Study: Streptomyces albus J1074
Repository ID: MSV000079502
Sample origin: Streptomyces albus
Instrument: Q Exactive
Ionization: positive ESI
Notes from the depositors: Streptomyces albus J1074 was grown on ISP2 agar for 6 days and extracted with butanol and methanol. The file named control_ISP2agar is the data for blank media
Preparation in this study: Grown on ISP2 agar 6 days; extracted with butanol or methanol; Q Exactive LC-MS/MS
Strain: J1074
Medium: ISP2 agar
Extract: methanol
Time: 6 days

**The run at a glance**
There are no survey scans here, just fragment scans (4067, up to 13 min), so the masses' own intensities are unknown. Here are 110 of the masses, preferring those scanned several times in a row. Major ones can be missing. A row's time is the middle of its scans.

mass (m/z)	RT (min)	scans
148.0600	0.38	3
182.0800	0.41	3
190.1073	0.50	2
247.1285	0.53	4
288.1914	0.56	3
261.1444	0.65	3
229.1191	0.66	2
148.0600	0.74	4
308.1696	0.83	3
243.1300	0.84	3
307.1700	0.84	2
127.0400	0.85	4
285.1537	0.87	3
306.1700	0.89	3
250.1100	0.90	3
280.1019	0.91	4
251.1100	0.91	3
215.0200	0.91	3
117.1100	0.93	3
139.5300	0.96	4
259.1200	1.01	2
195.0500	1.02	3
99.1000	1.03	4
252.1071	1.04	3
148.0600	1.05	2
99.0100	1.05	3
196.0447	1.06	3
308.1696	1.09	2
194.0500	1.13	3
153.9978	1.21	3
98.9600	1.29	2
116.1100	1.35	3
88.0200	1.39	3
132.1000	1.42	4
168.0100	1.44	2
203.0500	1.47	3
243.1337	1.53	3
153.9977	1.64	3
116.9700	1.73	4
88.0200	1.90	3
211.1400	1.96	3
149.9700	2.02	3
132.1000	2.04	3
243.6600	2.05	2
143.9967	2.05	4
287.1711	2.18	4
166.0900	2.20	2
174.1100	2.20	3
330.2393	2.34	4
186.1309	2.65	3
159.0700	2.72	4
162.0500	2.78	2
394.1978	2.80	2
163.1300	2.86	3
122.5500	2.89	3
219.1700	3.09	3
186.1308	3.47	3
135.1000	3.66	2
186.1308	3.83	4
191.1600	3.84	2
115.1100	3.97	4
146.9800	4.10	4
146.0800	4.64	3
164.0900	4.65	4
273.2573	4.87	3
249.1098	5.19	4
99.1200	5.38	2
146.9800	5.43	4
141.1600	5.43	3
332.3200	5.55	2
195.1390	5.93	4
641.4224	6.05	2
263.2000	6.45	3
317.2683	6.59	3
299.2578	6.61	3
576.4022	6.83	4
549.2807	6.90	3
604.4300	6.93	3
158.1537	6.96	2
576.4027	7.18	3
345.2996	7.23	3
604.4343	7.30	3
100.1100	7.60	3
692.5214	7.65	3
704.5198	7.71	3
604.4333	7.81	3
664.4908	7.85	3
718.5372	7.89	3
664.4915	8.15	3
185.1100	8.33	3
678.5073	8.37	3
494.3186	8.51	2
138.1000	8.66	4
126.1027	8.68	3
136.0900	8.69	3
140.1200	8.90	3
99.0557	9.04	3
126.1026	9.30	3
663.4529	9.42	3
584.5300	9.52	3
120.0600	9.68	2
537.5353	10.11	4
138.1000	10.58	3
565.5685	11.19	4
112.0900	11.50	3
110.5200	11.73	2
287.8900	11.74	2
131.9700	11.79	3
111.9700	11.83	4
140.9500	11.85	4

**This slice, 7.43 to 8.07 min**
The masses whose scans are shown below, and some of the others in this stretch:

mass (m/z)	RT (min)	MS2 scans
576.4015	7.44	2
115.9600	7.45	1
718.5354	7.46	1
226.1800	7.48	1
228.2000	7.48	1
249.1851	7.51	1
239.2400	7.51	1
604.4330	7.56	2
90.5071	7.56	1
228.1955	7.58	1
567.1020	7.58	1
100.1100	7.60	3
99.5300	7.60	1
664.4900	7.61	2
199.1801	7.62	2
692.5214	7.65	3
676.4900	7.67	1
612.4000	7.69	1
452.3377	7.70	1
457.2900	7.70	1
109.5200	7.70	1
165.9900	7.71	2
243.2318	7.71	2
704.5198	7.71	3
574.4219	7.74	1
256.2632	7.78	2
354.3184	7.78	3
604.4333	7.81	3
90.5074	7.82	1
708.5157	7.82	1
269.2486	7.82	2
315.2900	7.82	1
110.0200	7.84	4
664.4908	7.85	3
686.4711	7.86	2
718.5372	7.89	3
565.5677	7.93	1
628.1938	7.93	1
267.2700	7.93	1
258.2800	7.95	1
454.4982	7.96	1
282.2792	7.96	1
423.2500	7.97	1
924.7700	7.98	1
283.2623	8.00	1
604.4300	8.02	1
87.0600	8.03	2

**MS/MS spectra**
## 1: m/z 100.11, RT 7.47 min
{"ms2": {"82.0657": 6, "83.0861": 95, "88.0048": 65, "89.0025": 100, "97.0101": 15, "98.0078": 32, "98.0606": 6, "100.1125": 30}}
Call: No formula scored well. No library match.

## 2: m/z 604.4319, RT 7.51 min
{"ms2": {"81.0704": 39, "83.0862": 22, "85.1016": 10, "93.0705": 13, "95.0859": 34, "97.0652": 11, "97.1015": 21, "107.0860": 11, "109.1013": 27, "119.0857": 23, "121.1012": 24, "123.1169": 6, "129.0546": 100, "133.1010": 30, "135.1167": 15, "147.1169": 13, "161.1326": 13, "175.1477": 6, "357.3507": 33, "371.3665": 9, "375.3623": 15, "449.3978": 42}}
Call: By mass alone: 161.1326 C12H17+, 147.1169 C11H15+, 135.1167 C10H15+, 133.1010 C10H13+, 123.1169 C9H15+, 121.1012 C9H13+, 119.0857 C9H11+, 109.1013 C8H13+, 107.0860 C8H11+, 97.1015 C7H13+, 97.0652 C6H9O+, 95.0859 C7H11+, 93.0705 C7H9+, 85.1016 C6H13+, 83.0862 C6H11+, 81.0704 C6H9+. No formula scored well. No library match.

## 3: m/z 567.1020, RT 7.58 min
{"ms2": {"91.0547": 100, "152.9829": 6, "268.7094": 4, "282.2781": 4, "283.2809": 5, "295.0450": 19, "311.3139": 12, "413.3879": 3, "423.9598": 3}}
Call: By mass alone: 91.0547 C7H7+. No formula scored well. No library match.

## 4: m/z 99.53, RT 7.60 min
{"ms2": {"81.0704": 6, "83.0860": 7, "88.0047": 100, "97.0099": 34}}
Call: No formula scored well. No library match.

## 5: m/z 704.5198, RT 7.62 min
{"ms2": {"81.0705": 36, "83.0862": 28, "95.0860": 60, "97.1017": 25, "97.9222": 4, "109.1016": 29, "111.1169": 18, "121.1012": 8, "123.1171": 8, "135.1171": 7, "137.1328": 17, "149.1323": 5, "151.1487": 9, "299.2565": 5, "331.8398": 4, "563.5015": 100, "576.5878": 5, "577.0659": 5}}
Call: Lipid: PE 33:1 (C38H74NO8P, [M+H]+).
Peaks: m/z 563.5015 C36H67O4+; m/z 151.1487 C11H19+; m/z 149.1323 C11H17+; m/z 137.1328 C10H17+; m/z 135.1171 C10H15+; m/z 123.1171 C9H15+; m/z 121.1012 C9H13+; m/z 111.1169 C8H15+; m/z 109.1016 C8H13+; m/z 97.1017 C7H13+; m/z 95.0860 C7H11+; m/z 83.0862 C6H11+; m/z 81.0705 C6H9+

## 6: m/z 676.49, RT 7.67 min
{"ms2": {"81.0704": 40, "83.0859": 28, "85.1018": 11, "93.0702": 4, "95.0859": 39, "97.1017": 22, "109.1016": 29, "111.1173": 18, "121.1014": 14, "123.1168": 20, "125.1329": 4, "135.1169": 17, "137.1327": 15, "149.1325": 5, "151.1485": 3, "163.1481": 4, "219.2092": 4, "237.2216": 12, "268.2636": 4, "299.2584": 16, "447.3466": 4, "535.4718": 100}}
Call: Lipid: PE 31:1 (C36H70NO8P, [M+H]+).
Peaks: m/z 535.4718 C34H63O4+; m/z 299.2584 C18H35O3+; m/z 268.2636 C17H34NO+; m/z 237.2216 C16H29O+; m/z 163.1481 C12H19+; m/z 149.1325 C11H17+; m/z 137.1327 C10H17+; m/z 135.1169 C10H15+; m/z 123.1168 C9H15+; m/z 121.1014 C9H13+; m/z 111.1173 C8H15+; m/z 109.1016 C8H13+; m/z 97.1017 C7H13+; m/z 95.0859 C7H11+; m/z 85.1018 C6H13+; m/z 83.0859 C6H11+; m/z 81.0704 C6H9+

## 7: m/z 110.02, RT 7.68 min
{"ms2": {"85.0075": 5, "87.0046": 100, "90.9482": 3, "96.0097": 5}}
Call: Likely inorganic or metal-containing ion. This scan alone may not settle the call. (p = 0.90)

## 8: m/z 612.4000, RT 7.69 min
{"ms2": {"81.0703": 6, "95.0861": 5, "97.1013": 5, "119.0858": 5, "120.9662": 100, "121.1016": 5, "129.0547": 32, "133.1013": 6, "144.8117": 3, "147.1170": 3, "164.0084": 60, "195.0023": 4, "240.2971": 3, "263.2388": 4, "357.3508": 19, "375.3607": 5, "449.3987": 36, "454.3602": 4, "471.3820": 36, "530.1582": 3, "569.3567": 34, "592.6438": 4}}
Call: By mass alone: 133.1013 C10H13+, 97.1013 C7H13+, 81.0703 C6H9+. No formula scored well. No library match.

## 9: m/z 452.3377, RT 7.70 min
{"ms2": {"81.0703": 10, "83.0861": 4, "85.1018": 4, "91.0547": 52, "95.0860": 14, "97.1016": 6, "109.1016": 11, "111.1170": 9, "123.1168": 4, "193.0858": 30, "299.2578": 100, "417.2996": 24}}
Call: By mass alone: 111.1170 C8H15+, 109.1016 C8H13+, 97.1016 C7H13+, 95.0860 C7H11+, 91.0547 C7H7+, 81.0703 C6H9+. No formula scored well. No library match.

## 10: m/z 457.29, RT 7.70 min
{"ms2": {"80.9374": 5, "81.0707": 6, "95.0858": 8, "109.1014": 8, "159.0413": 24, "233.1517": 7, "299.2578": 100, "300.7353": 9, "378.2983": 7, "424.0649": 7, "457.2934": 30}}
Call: By mass alone: 109.1014 C8H13+, 95.0858 C7H11+, 81.0707 C6H9+. No formula scored well. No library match.

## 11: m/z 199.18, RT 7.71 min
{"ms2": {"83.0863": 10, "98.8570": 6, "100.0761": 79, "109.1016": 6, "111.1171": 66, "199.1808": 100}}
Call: By mass alone: 111.1171 C8H15+, 109.1016 C8H13+, 100.0761 C5H10NO+, 83.0863 C6H11+. No formula scored well. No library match.

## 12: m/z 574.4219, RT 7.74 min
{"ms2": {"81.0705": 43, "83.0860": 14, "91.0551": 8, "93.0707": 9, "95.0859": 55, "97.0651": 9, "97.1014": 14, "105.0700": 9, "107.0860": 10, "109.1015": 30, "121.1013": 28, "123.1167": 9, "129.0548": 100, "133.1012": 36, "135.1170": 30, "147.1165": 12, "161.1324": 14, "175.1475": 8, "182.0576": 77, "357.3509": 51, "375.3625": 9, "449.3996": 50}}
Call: By mass alone: 161.1324 C12H17+, 147.1165 C11H15+, 135.1170 C10H15+, 133.1012 C10H13+, 123.1167 C9H15+, 121.1013 C9H13+, 109.1015 C8H13+, 107.0860 C8H11+, 105.0700 C8H9+, 97.1014 C7H13+, 95.0859 C7H11+, 93.0707 C7H9+, 91.0551 C7H7+, 83.0860 C6H11+, 81.0705 C6H9+. No formula scored well. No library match.

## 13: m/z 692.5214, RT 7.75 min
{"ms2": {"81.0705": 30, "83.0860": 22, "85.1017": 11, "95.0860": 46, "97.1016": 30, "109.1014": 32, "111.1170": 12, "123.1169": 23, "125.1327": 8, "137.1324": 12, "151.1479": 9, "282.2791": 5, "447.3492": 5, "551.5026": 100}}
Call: phosphatidylethanolamine; PE 32:0; C37H74NO8P; [M+H]+.
Peaks: m/z 551.5026 C35H67O4+; m/z 282.2791 C18H36NO+; m/z 151.1479 C11H19+; m/z 137.1324 C10H17+; m/z 125.1327 C9H17+; m/z 123.1169 C9H15+; m/z 111.1170 C8H15+; m/z 109.1014 C8H13+; m/z 97.1016 C7H13+; m/z 95.0860 C7H11+; m/z 85.1017 C6H13+; m/z 83.0860 C6H11+; m/z 81.0705 C6H9+

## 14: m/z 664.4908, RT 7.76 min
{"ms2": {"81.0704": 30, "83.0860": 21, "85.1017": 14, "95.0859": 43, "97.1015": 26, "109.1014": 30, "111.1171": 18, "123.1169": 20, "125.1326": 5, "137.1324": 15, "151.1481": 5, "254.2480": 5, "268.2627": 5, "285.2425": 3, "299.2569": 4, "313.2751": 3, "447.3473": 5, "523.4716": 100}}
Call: Fragments are those of a phosphatidylethanolamine. Mass fits PE 30:0, C35H70NO8P, as [M+H]+.
Peaks: m/z 523.4716 C33H63O4+; m/z 268.2627 C17H34NO+; m/z 254.2480 C16H32NO+; m/z 151.1481 C11H19+; m/z 137.1324 C10H17+; m/z 125.1326 C9H17+; m/z 123.1169 C9H15+; m/z 111.1171 C8H15+; m/z 109.1014 C8H13+; m/z 97.1015 C7H13+; m/z 95.0859 C7H11+; m/z 85.1017 C6H13+; m/z 83.0860 C6H11+; m/z 81.0704 C6H9+

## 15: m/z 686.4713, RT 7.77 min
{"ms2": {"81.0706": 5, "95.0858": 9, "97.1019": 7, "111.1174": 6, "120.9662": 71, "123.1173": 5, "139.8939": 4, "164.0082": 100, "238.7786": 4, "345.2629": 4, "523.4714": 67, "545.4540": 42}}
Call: Elutes with scan 14, and together they fit one molecule, C35H70NO8P, as [M+H]+ there and [M+Na]+ here. Without that clue: Level 3: PE 32:3 | C37H68NO8P | [M+H]+. Sum composition; the individual chains are not resolved.
Peaks: m/z 523.4714 C33H63O4+; m/z 345.2629 C19H37O5+; m/z 123.1173 C9H15+; m/z 111.1174 C8H15+; m/z 97.1019 C7H13+; m/z 95.0858 C7H11+; m/z 81.0706 C6H9+

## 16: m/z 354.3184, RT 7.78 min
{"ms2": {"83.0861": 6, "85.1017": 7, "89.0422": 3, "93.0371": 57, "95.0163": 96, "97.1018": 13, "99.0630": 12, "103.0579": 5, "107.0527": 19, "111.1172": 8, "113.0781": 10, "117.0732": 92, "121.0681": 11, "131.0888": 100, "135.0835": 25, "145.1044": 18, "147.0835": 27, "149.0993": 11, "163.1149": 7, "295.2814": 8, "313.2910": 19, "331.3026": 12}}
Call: By mass alone: 111.1172 C8H15+, 97.1018 C7H13+, 85.1017 C6H13+, 83.0861 C6H11+. No formula scored well. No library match.

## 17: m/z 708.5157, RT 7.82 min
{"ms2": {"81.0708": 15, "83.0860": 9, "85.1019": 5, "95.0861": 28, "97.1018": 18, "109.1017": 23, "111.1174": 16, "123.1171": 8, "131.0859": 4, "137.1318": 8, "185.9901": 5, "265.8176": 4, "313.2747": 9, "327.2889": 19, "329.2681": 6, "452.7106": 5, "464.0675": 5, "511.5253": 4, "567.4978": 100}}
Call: By mass alone: 137.1318 C10H17+, 123.1171 C9H15+, 111.1174 C8H15+, 109.1017 C8H13+, 97.1018 C7H13+, 95.0861 C7H11+, 85.1019 C6H13+, 83.0860 C6H11+, 81.0708 C6H9+. No formula scored well. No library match.

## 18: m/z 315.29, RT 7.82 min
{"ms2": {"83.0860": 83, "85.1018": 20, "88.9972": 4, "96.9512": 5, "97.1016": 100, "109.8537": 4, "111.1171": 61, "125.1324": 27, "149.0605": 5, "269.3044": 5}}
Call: By mass alone: 125.1324 C9H17+, 111.1171 C8H15+, 97.1016 C7H13+, 85.1018 C6H13+, 83.0860 C6H11+. No formula scored well. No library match.

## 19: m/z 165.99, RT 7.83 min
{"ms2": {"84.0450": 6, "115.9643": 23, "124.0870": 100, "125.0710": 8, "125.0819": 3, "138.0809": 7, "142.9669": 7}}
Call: No formula scored well. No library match.

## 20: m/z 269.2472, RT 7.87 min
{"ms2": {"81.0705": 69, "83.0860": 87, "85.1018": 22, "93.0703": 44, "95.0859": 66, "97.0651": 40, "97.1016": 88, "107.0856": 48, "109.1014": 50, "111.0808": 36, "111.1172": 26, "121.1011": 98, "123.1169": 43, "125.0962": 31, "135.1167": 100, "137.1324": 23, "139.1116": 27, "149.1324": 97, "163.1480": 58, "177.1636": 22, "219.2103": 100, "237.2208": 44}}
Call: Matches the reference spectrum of FA 16:1 methyl ester: C17H32O2, ion [M+H]+. (fatty acid ester).
Peaks: m/z 237.2208 C16H29O+ (loss of CH4O); m/z 219.2103 C16H27+; m/z 139.1116 C9H15O+; m/z 137.1324 C10H17+; m/z 135.1167 C10H15+; m/z 125.0962 C8H13O+; m/z 123.1169 C9H15+; m/z 121.1011 C9H13+; m/z 111.1172 C8H15+; m/z 111.0808 C7H11O+; m/z 109.1014 C8H13+; m/z 107.0856 C8H11+; m/z 97.1016 C7H13+; m/z 97.0651 C6H9O+; m/z 95.0859 C7H11+; m/z 93.0703 C7H9+; m/z 85.1018 C6H13+; m/z 83.0860 C6H11+; m/z 81.0705 C6H9+

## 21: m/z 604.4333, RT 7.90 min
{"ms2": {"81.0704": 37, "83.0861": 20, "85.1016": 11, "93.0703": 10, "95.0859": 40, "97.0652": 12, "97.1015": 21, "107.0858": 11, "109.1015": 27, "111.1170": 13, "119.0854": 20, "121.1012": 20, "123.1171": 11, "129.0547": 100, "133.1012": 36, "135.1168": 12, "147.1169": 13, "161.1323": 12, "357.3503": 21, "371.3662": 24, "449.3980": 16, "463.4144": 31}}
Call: By mass alone: 161.1323 C12H17+, 147.1169 C11H15+, 135.1168 C10H15+, 133.1012 C10H13+, 123.1171 C9H15+, 121.1012 C9H13+, 119.0854 C9H11+, 111.1170 C8H15+, 109.1015 C8H13+, 107.0858 C8H11+, 97.1015 C7H13+, 97.0652 C6H9O+, 95.0859 C7H11+, 93.0703 C7H9+, 85.1016 C6H13+, 83.0861 C6H11+, 81.0704 C6H9+. No formula scored well. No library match.

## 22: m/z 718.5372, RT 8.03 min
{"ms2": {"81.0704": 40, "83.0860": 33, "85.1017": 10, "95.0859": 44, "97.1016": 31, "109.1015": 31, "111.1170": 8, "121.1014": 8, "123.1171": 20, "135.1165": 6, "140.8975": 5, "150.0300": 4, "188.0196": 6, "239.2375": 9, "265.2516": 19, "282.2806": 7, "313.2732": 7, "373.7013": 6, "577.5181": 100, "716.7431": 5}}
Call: PE 34:1, C39H76NO8P, [M+H]+; phosphatidylethanolamine by its class-specific fragments.
Peaks: m/z 577.5181 C37H69O4+; m/z 313.2732 C19H37O3+; m/z 282.2806 C18H36NO+; m/z 265.2516 C18H33O+; m/z 239.2375 C16H31O+; m/z 135.1165 C10H15+; m/z 123.1171 C9H15+; m/z 121.1014 C9H13+; m/z 111.1170 C8H15+; m/z 109.1015 C8H13+; m/z 97.1016 C7H13+; m/z 95.0859 C7H11+; m/z 85.1017 C6H13+; m/z 83.0860 C6H11+; m/z 81.0704 C6H9+

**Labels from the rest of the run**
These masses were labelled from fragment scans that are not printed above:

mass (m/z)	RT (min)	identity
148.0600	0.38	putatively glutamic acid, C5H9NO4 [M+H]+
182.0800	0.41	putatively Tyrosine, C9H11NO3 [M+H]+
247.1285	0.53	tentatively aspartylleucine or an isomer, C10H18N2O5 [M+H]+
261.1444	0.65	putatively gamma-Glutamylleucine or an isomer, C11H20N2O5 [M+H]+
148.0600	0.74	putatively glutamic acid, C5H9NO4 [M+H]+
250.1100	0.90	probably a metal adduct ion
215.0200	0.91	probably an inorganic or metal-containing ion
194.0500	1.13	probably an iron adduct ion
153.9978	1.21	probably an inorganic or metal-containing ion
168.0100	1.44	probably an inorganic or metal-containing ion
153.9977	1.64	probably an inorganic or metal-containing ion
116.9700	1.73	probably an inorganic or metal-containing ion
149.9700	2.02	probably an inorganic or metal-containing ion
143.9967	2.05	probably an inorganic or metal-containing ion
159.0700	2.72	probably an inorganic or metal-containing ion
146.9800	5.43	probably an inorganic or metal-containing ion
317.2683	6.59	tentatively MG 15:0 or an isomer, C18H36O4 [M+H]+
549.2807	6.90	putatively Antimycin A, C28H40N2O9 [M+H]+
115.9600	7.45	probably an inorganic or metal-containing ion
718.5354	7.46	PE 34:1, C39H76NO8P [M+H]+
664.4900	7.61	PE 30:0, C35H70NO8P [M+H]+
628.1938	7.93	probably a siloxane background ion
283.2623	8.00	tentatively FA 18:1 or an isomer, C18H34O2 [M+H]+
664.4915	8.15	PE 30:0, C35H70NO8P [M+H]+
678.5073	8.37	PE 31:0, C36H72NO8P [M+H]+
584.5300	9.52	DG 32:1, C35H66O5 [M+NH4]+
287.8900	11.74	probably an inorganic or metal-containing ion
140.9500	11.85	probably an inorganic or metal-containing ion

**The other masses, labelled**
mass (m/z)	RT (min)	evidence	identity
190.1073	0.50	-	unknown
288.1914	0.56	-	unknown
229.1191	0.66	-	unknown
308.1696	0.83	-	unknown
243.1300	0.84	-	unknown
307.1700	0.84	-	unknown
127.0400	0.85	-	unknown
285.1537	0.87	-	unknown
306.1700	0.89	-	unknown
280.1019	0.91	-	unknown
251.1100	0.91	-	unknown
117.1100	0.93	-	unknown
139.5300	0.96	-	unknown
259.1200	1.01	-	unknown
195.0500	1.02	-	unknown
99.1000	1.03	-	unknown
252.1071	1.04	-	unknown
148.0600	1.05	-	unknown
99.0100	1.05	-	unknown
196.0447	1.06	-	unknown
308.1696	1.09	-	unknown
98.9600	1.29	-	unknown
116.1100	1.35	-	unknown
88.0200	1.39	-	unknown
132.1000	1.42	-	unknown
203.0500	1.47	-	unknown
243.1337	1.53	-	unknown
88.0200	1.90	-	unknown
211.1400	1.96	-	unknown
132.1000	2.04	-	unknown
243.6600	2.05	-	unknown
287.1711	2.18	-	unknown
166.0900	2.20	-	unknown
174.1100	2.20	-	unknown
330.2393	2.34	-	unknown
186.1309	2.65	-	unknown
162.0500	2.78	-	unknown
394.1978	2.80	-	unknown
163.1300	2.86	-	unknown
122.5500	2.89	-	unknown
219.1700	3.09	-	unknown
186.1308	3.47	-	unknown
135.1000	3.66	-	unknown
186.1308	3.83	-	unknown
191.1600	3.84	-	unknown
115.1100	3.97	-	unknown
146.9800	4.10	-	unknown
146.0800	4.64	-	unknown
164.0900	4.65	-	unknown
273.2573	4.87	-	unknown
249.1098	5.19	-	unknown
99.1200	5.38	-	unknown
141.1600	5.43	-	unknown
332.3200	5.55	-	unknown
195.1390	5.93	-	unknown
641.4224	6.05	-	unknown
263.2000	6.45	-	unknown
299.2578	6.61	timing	probably [M+H-H2O]+ of the molecule that gives 317.2683 (tentatively MG 15:0 or an isomer)
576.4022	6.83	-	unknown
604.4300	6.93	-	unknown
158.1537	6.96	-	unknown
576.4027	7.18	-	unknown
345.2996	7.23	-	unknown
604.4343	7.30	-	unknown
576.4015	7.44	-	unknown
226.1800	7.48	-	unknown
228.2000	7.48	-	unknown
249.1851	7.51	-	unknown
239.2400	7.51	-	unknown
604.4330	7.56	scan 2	unknown
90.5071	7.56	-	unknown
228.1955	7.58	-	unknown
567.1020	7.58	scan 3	unknown
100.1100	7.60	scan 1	unknown
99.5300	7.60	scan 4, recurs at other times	unknown (perhaps background, or a peak's tail)
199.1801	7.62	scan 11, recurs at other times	unknown (perhaps background, or a peak's tail)
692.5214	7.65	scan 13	PE 32:0, C37H74NO8P [M+H]+
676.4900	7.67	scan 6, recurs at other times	PE 31:1, C36H70NO8P [M+H]+ (perhaps background, or a peak's tail)
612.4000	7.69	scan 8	unknown
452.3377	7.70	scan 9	unknown
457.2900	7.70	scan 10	unknown
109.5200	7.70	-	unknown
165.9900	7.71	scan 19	unknown
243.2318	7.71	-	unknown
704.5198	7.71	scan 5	PE 33:1, C38H74NO8P [M+H]+
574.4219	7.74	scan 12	unknown
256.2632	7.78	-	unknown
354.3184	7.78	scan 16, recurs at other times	unknown (perhaps background, or a peak's tail)
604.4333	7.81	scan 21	unknown
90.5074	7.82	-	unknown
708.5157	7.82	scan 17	unknown
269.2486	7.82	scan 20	putatively FA 16:1 methyl ester, C17H32O2 [M+H]+
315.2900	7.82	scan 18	unknown
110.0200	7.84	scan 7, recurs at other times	probably an inorganic or metal-containing ion (perhaps background, or a peak's tail)
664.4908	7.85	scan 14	PE 30:0, C35H70NO8P [M+H]+
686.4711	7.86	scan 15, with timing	PE 32:3, C37H68NO8P [M+H]+, though it may just be [M+Na]+ of the molecule that gives 664.4908 (PE 30:0)
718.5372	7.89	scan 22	PE 34:1, C39H76NO8P [M+H]+
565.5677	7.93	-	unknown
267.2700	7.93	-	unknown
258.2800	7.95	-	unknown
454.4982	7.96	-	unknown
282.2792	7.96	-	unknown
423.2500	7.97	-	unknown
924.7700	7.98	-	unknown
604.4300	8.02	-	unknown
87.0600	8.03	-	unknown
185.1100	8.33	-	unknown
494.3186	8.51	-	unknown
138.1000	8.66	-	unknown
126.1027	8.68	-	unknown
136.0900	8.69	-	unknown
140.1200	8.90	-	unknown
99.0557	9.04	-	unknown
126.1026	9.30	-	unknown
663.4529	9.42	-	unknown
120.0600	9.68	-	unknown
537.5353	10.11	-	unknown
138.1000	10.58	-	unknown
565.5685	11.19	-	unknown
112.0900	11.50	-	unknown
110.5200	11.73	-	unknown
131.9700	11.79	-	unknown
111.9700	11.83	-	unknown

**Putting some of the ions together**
- At 6.59 min, 2 masses probably come from one molecule, tentatively MG 15:0 or an isomer (C18H36O4): 317.2683 [M+H]+ and 299.2578 [M+H-H2O]+.